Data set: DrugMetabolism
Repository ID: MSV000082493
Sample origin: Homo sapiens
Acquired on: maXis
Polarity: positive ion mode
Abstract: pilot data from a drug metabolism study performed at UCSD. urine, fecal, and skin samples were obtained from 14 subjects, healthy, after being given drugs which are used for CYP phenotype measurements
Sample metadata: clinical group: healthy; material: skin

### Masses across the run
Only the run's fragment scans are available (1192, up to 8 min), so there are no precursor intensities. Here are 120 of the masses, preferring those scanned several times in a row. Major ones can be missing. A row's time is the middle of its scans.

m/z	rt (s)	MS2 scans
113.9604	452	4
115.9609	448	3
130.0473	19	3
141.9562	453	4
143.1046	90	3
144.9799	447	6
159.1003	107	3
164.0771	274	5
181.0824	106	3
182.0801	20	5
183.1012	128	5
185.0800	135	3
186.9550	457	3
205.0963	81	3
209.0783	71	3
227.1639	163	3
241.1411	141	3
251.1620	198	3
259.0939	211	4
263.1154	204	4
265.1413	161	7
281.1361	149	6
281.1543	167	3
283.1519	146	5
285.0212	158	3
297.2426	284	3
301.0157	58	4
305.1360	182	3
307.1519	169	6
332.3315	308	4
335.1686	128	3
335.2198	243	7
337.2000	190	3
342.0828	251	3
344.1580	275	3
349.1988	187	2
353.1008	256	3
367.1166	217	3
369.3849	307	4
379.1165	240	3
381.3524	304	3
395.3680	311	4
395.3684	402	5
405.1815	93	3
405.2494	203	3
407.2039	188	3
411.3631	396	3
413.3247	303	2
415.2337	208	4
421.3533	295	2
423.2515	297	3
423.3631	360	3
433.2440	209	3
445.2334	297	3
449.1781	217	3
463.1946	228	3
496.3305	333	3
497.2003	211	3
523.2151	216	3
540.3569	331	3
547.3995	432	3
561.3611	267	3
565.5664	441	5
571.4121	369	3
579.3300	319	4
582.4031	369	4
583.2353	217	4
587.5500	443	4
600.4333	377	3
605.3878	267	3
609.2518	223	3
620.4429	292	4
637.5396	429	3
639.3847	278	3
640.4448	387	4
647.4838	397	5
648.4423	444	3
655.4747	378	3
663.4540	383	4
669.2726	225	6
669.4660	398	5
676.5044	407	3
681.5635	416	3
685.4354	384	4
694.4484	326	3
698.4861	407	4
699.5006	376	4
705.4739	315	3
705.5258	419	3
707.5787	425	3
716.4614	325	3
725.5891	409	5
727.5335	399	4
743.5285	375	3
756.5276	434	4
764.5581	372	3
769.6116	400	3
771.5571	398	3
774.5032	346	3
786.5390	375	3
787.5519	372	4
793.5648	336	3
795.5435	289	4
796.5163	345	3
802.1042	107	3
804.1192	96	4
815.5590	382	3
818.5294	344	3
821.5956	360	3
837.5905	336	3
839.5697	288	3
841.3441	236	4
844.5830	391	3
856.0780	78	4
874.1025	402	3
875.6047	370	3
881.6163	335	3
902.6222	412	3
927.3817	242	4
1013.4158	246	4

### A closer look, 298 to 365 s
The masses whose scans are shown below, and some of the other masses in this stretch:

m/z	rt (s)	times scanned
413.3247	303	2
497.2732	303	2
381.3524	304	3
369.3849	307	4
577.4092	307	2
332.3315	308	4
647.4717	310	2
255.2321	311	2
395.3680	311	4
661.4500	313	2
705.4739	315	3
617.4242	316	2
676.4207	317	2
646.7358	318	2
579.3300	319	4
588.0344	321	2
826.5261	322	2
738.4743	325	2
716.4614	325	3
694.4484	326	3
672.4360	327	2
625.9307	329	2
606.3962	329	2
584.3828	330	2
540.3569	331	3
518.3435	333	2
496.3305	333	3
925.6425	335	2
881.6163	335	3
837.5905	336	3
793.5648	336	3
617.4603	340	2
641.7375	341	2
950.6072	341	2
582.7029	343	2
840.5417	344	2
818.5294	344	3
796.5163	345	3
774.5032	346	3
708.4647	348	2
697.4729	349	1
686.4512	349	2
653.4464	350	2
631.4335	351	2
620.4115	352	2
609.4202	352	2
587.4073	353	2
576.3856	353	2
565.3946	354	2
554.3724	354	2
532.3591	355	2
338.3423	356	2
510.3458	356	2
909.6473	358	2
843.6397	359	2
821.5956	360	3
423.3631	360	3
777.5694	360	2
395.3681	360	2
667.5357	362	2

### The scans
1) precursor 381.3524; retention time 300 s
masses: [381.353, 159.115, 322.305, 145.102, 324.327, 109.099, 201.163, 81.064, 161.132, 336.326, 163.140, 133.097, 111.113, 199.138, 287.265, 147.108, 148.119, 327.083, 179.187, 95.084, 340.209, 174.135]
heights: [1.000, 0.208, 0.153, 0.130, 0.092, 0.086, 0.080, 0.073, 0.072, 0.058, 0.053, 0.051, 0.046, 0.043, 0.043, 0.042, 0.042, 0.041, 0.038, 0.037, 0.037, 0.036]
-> Tentative composition C28H45+.

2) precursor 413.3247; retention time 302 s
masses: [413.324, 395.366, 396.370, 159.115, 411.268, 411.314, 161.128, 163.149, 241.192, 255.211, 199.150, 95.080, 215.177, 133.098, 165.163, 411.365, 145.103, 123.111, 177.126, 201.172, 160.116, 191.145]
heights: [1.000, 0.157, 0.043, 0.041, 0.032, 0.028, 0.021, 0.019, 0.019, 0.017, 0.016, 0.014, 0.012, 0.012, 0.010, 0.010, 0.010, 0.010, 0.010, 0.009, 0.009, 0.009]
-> Tentative composition C22H46NaO5+. Another ion of the same compound would help confirm this.

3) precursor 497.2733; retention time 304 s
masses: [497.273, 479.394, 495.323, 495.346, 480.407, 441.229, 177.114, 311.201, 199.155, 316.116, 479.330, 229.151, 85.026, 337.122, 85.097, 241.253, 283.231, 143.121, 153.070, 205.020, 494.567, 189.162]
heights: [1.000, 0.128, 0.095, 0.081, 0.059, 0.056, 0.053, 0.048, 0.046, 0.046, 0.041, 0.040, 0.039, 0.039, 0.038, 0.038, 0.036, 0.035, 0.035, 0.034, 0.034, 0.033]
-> Composition C24H42NaO9+; not identified further. Another ion of the same compound would help confirm this.

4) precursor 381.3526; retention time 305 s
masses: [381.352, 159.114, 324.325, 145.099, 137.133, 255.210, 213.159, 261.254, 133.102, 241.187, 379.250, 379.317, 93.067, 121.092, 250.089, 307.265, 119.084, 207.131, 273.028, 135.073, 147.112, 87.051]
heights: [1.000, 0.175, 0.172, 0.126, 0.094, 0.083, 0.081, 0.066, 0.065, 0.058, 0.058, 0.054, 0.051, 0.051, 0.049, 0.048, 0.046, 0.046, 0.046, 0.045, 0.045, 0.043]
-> Tentative composition C28H45+. This scan alone may not settle the call.

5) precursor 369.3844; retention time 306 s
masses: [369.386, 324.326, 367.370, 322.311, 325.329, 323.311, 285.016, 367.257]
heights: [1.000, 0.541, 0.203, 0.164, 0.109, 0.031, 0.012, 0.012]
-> Neutral losses: C2H7N to 324.326. Formula candidates: C23H49N2O+, score 0.38.

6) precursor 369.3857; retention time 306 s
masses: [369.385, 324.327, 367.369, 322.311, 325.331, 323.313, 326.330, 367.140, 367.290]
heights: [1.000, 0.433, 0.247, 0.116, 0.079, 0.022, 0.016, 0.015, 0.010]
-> [M+H]+ of C23H48N2O; a weak lead is Stearamidopropyl dimethylamine, CCCCCCCCCCCCCCCCCC(=O)NCCCN(C)C or something close to it.

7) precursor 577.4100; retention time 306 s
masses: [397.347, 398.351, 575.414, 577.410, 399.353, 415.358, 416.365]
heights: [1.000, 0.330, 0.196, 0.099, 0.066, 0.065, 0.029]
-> Tentative composition C34H57O7+. This scan alone may not settle the call. Estimated probability 0.78.
Chance of each structure for C34H56O7 [M+H]+: CC1CCC2(CC3CC4C5CCC6CC(OC7OC(CO)C(O)C(O)C7O)CCC6(C)C5CCC4(C)C3C2C)OC1: 0.16; CC(C)C(C)CCC(C)C1CCC2C3CC=C4CC(OC5OC(CO)C(O)C(O)C5O)CCC4(C)C3C(=O)CC12C: 0.10; not listed: 0.74
Assigned peaks: 577.410 precursor; 415.358 C28H47O2+ loss of C6H10O5; 397.347 C28H45O+ loss of C6H12O6

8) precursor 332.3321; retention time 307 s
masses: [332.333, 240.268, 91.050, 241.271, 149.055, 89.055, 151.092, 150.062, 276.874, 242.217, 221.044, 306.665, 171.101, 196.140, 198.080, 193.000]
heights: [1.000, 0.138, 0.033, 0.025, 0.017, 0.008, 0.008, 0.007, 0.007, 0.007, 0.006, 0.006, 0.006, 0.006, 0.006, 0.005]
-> [M]+ of C23H42N; probably Benzyl-dimethyl-tetradecylammonium, CCCCCCCCCCCCCC[N+](C)(C)Cc1ccccc1 or a near isomer. Estimated probability 0.76. Class: Benzene and substituted derivatives. This scan alone may not settle the call.
Chance of each structure: Benzyl-dimethyl-tetradecylammonium, CCCCCCCCCCCCCC[N+](C)(C)Cc1ccccc1 as [M]+: 0.39; N-benzylhexadecan-1-amine, CCCCCCCCCCCCCCCCNCc1ccccc1 as [M+H]+: 0.04; Piptamine(antibiotic), CCCCCCCCCCCCCCCN(C)Cc1ccccc1 as [M+H]+: 0.04; benzyl-dodecyl-diethylazanium, CCCCCCCCCCCC[N+](CC)(CC)Cc1ccccc1 as [M]+: 0.03; not listed: 0.50
Assigned peaks: 332.333 precursor; 240.268 C16H34N+ loss of C7H8

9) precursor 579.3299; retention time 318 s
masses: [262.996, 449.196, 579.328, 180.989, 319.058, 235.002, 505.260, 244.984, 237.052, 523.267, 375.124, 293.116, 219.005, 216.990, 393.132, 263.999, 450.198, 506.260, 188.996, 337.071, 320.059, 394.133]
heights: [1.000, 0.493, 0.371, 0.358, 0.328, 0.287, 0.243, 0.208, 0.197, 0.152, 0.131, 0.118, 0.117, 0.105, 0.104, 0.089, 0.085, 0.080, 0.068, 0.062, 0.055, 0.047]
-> Tentative composition C28H52O10P+.

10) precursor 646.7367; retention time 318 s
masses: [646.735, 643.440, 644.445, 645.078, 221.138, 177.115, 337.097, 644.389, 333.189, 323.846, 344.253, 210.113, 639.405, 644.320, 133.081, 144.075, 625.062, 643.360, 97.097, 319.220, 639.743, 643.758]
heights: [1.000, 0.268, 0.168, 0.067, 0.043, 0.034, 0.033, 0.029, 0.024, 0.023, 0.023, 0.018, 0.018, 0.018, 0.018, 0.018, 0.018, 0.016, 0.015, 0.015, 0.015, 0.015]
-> Low-mass fragments fit 144.075 C5H10N3O2+.

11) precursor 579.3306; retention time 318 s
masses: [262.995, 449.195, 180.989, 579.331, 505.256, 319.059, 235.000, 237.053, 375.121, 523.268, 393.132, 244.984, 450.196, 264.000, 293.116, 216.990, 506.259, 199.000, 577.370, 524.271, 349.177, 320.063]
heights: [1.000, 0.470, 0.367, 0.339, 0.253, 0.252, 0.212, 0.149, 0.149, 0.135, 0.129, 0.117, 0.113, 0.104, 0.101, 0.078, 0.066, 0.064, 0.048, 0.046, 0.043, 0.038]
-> Tentative composition C28H52O10P+. Estimated probability 0.67.
Assigned peaks: 579.331 precursor; 523.268 C24H44O10P+ loss of C4H8; 505.256 C24H42O9P+ loss of C4H10O; 449.195 C20H34O9P+ loss of C8H18O; 393.132 C16H26O9P+ loss of C12H26O; 349.177 C16H30O6P+; 244.984 C8H6O7P+; 216.990 C7H6O6P+; 199.000 C4H8O7P+; 180.989 C4H6O6P+

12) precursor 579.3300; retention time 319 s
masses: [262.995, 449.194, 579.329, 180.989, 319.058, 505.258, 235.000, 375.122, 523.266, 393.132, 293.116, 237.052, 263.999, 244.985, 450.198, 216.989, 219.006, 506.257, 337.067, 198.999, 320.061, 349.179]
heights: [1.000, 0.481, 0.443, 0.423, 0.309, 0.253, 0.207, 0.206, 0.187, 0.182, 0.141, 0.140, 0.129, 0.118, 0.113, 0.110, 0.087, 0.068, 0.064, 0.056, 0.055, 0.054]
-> Tentative composition C28H52O10P+. Another ion of the same compound would help confirm this. Estimated probability 0.75.
Assigned peaks: 579.329 precursor; 523.266 C24H44O10P+ loss of C4H8; 505.258 C24H42O9P+ loss of C4H10O; 449.194 C20H34O9P+ loss of C8H18O; 393.132 C16H26O9P+ loss of C12H26O; 349.179 C16H30O6P+; 337.067 C12H18O9P+; 244.985 C8H6O7P+; 216.989 C7H6O6P+; 198.999 C4H8O7P+; 180.989 C4H6O6P+

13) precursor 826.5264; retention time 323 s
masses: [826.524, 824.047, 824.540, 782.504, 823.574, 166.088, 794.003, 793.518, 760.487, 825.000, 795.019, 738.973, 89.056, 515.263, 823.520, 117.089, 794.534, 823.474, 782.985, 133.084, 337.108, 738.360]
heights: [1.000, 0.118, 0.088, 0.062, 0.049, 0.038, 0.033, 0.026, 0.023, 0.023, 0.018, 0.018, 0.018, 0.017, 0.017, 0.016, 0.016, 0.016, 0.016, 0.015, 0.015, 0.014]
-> Tentative composition C46H78NNaO8P+. Another ion of the same compound would help confirm this.

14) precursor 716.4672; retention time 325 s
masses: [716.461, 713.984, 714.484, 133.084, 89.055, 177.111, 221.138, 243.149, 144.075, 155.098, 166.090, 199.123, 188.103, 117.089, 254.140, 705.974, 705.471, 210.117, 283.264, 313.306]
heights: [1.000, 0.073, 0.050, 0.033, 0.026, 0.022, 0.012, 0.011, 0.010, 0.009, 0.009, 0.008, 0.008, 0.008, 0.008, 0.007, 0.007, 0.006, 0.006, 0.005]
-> Tentative composition C34H70NO12S+. This scan alone may not settle the call.

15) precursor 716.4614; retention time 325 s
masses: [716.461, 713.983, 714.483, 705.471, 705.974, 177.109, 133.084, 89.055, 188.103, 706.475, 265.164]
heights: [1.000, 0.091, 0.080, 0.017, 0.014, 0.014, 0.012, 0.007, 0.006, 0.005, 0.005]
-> Tentative composition C34H70NO12S+. This scan alone may not settle the call.

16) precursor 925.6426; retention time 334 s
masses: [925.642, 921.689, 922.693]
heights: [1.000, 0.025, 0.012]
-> Tentative composition C46H94NaO16+. Another ion of the same compound would help confirm this.

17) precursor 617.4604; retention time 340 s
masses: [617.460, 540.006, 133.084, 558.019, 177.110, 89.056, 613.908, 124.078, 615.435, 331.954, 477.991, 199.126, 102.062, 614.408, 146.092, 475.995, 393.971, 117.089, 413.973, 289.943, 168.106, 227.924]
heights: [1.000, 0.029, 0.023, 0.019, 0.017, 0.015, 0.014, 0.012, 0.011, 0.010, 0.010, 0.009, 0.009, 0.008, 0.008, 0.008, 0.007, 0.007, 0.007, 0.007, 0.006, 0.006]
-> Composition C32H66NaO9+; not identified further. Another ion of the same compound would help confirm this.

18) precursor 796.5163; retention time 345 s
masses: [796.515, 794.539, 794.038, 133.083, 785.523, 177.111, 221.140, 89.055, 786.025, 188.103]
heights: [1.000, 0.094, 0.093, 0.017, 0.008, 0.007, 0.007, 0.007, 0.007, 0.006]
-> Tentative composition C45H76NNaO7P+. Another ion of the same compound would help confirm this.

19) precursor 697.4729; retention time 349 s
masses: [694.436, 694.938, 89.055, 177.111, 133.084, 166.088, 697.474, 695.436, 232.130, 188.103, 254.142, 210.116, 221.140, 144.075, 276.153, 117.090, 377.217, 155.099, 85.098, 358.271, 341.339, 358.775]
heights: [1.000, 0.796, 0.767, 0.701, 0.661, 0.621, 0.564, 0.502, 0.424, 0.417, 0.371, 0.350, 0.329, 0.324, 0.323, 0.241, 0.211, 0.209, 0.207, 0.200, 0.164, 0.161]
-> Low-mass fragments fit 144.075 C5H10N3O2+.

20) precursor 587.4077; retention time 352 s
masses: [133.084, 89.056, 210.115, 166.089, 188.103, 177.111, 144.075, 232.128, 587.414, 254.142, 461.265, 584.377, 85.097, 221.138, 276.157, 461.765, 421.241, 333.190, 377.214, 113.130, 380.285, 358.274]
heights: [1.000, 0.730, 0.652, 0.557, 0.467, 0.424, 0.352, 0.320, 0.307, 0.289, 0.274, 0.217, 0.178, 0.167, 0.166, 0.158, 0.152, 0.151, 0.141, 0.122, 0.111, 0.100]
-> Low-mass fragments fit 144.075 C5H10N3O2+.

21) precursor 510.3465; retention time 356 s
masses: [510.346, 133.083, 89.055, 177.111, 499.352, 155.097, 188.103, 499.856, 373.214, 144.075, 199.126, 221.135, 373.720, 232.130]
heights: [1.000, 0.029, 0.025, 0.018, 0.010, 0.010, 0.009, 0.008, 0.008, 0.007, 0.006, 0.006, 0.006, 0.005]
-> Tentative composition C28H48NO7+. The call may need more than this one scan.

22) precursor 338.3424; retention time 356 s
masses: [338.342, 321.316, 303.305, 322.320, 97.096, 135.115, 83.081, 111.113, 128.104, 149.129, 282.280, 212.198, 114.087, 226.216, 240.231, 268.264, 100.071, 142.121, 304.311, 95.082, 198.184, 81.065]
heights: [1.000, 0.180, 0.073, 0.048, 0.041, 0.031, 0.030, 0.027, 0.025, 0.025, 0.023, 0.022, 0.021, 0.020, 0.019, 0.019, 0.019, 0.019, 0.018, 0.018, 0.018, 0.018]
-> Tentatively the lipid FA 22:1 amide (C22H43NO, [M+H]+). Estimated probability 0.50.
Assigned peaks: 338.342 precursor; 321.316 C22H41O+ loss of NH3; 303.305 C22H39+ loss of H2O + NH3; 282.280 C18H36NO+ loss of C4H8; 268.264 C17H34NO+ loss of C5H10; 240.231 C15H30NO+ loss of C7H14; 226.216 C14H28NO+ loss of C8H16; 212.198 C13H26NO+ loss of C9H18; 198.184 C12H24NO+ loss of C10H20; 142.121 C8H16NO+ loss of C14H28; 135.115 C10H15+

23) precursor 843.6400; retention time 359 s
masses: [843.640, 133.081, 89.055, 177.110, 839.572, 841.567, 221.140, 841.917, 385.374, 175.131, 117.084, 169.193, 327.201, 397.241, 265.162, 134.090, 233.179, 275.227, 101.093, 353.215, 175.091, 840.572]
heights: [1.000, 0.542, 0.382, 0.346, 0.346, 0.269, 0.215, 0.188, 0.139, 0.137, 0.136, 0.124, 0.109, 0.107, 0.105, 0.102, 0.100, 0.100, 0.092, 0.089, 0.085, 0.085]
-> Tentative composition C44H91O14+. This scan alone may not settle the call.

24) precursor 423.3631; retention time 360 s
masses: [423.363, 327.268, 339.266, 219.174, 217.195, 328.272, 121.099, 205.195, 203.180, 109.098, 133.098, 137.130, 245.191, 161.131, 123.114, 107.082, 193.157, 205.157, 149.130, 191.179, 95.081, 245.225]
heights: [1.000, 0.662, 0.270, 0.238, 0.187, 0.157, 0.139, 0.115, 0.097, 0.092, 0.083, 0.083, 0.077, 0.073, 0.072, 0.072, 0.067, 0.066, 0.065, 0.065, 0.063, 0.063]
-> C30H47O+; most likely C30H46O as [M+H]+. No structure assigned. Estimated probability 0.84.
Assigned peaks: 423.363 precursor; 339.266 C24H35O+ loss of C6H12; 327.268 C23H35O+ loss of C7H12; 245.225 C18H29+ loss of C12H18O; 245.191 C17H25O+ loss of C13H22; 219.174 C15H23O+; 217.195 C16H25+; 205.195 C15H25+; 205.157 C14H21O+; 203.180 C15H23+; 193.157 C13H21O+; 191.179 C14H23+; 161.131 C12H17+; 149.130 C11H17+; 137.130 C10H17+

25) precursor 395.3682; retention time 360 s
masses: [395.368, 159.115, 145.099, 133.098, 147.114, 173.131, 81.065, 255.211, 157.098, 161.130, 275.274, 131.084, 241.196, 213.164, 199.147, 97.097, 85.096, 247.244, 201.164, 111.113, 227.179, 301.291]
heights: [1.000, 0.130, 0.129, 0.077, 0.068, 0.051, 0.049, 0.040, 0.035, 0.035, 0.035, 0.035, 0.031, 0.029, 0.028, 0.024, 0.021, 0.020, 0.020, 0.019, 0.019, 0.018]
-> Tentative composition C29H47+. Estimated probability 0.88.
Chance of each structure: Ikshusterol, CCC(CCC(C)C1CCC2C3C(O)C=C4CC(O)CCC4(C)C3CCC12C)C(C)C as [M+H-2H2O]+: 0.19; Stigmast-4-ene-3,6-diol, CCC(CCC(C)C1CCC2C3CC(O)C4=CC(O)CCC4(C)C3CCC12C)C(C)C as [M+H-2H2O]+: 0.04; CCC(CCC(C)C1CCC2C3C=CC4=CC=CCC4(C)C3CCC12C)C(C)C as [M+H]+: 0.04; not listed: 0.73
Assigned peaks: 395.368 precursor; 301.291 C22H37+ loss of C7H10; 275.274 C20H35+ loss of C9H12; 255.211 C19H27+ loss of C10H20; 241.196 C18H25+ loss of C11H22; 227.179 C17H23+ loss of C12H24; 213.164 C16H21+ loss of C13H26; 201.164 C15H21+ loss of C14H26; 199.147 C15H19+ loss of C14H28; 173.131 C13H17+; 161.130 C12H17+; 159.115 C12H15+; 145.099 C11H13+; 131.084 C10H11+

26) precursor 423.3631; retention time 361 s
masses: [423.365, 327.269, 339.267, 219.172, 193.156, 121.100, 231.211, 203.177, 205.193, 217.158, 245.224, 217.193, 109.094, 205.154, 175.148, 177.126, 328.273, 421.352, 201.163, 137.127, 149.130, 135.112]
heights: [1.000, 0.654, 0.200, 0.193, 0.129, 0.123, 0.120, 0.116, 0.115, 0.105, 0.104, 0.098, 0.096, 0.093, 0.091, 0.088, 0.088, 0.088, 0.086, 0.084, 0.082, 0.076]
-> C30H47O+; most likely C30H46O as [M+H]+. No structure assigned. Estimated probability 0.82.
Assigned peaks: 423.365 precursor; 339.267 C24H35O+ loss of C6H12; 327.269 C23H35O+ loss of C7H12; 245.224 C18H29+ loss of C12H18O; 231.211 C17H27+ loss of C13H20O; 219.172 C15H23O+; 217.193 C16H25+; 217.158 C15H21O+; 205.193 C15H25+; 203.177 C15H23+; 201.163 C15H21+; 193.156 C13H21O+; 177.126 C12H17O+; 175.148 C13H19+; 149.130 C11H17+; 121.100 C9H13+

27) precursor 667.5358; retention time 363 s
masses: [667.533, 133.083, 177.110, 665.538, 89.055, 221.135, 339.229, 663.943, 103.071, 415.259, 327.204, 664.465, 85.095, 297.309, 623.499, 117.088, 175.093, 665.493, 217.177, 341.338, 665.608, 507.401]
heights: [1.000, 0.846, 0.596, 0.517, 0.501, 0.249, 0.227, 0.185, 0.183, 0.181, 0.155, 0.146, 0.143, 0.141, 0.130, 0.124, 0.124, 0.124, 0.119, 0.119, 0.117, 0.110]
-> Tentative composition C36H75O10+.

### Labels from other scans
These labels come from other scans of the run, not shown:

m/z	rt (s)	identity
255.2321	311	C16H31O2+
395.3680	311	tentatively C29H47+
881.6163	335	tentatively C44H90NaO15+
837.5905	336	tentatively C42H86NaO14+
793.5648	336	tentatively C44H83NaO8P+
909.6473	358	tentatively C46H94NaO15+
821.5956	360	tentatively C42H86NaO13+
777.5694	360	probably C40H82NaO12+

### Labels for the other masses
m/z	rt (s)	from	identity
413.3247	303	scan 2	tentatively C22H46NaO5+
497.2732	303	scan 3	probably C24H42NaO9+
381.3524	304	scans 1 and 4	tentatively C28H45+
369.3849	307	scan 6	tentatively Stearamidopropyl dimethylamine or an isomer, C23H48N2O [M+H]+, usually a lab contaminant
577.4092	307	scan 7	tentatively C34H57O7+
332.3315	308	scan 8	likely Benzyl-dimethyl-tetradecylammonium or an isomer, C23H42N [M]+, usually a lab contaminant
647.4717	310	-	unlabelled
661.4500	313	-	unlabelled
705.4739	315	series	likely a PEG-type polymer or detergent, in a series with steps of C2H4O
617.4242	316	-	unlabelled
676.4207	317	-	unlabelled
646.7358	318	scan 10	unlabelled
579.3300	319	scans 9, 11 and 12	tentatively C28H52O10P+
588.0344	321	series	likely a PEG-type polymer or detergent, in a series with steps of C2H4O
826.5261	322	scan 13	tentatively C46H78NNaO8P+, in a PEG-type series, so probably a contaminant
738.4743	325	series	likely a PEG-type polymer or detergent, in a series with steps of C2H4O
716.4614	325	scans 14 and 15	tentatively C34H70NO12S+, in a PEG-type series, so probably a contaminant
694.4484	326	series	likely a PEG-type polymer or detergent, in a series with steps of C2H4O
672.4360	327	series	likely a PEG-type polymer or detergent, in a series with steps of C2H4O
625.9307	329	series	likely a PEG-type polymer or detergent, in a series with steps of C2H4O
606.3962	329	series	likely a PEG-type polymer or detergent, in a series with steps of C2H4O
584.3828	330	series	likely a PEG-type polymer or detergent, in a series with steps of C2H4O
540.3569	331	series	likely a PEG-type polymer or detergent, in a series with steps of C2H4O
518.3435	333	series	likely a PEG-type polymer or detergent, in a series with steps of C2H4O
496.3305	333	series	likely a PEG-type polymer or detergent, in a series with steps of C2H4O
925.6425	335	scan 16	tentatively C46H94NaO16+
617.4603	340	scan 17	probably C32H66NaO9+
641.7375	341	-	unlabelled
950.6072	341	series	likely a PEG-type polymer or detergent, in a series with steps of C2H4O
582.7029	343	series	likely a PEG-type polymer or detergent, in a series with steps of C2H4O
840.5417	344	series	likely a PEG-type polymer or detergent, in a series with steps of C2H4O
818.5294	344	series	likely a PEG-type polymer or detergent, in a series with steps of C2H4O
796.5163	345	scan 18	tentatively C45H76NNaO7P+, in a PEG-type series, so probably a contaminant
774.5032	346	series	likely a PEG-type polymer or detergent, in a series with steps of C2H4O
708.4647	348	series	likely a PEG-type polymer or detergent, in a series with steps of C2H4O
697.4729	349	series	likely a PEG-type polymer or detergent, in a series with steps of C2H4O
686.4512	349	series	likely a PEG-type polymer or detergent, in a series with steps of C2H4O
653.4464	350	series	likely a PEG-type polymer or detergent, in a series with steps of C2H4O
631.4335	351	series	likely a PEG-type polymer or detergent, in a series with steps of C2H4O
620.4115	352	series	likely a PEG-type polymer or detergent, in a series with steps of C2H4O
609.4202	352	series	likely a PEG-type polymer or detergent, in a series with steps of C2H4O
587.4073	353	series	likely a PEG-type polymer or detergent, in a series with steps of C2H4O
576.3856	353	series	likely a PEG-type polymer or detergent, in a series with steps of C2H4O
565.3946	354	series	likely a PEG-type polymer or detergent, in a series with steps of C2H4O
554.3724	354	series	likely a PEG-type polymer or detergent, in a series with steps of C2H4O
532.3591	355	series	likely a PEG-type polymer or detergent, in a series with steps of C2H4O
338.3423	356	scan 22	tentatively FA 22:1 amide, C22H43NO [M+H]+, usually a lab contaminant
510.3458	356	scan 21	tentatively C28H48NO7+, in a PEG-type series, so probably a contaminant
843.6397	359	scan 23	tentatively C44H91O14+
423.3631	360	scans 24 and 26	probably C30H46O [M+H]+
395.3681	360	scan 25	tentatively C29H47+
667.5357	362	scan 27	tentatively C36H75O10+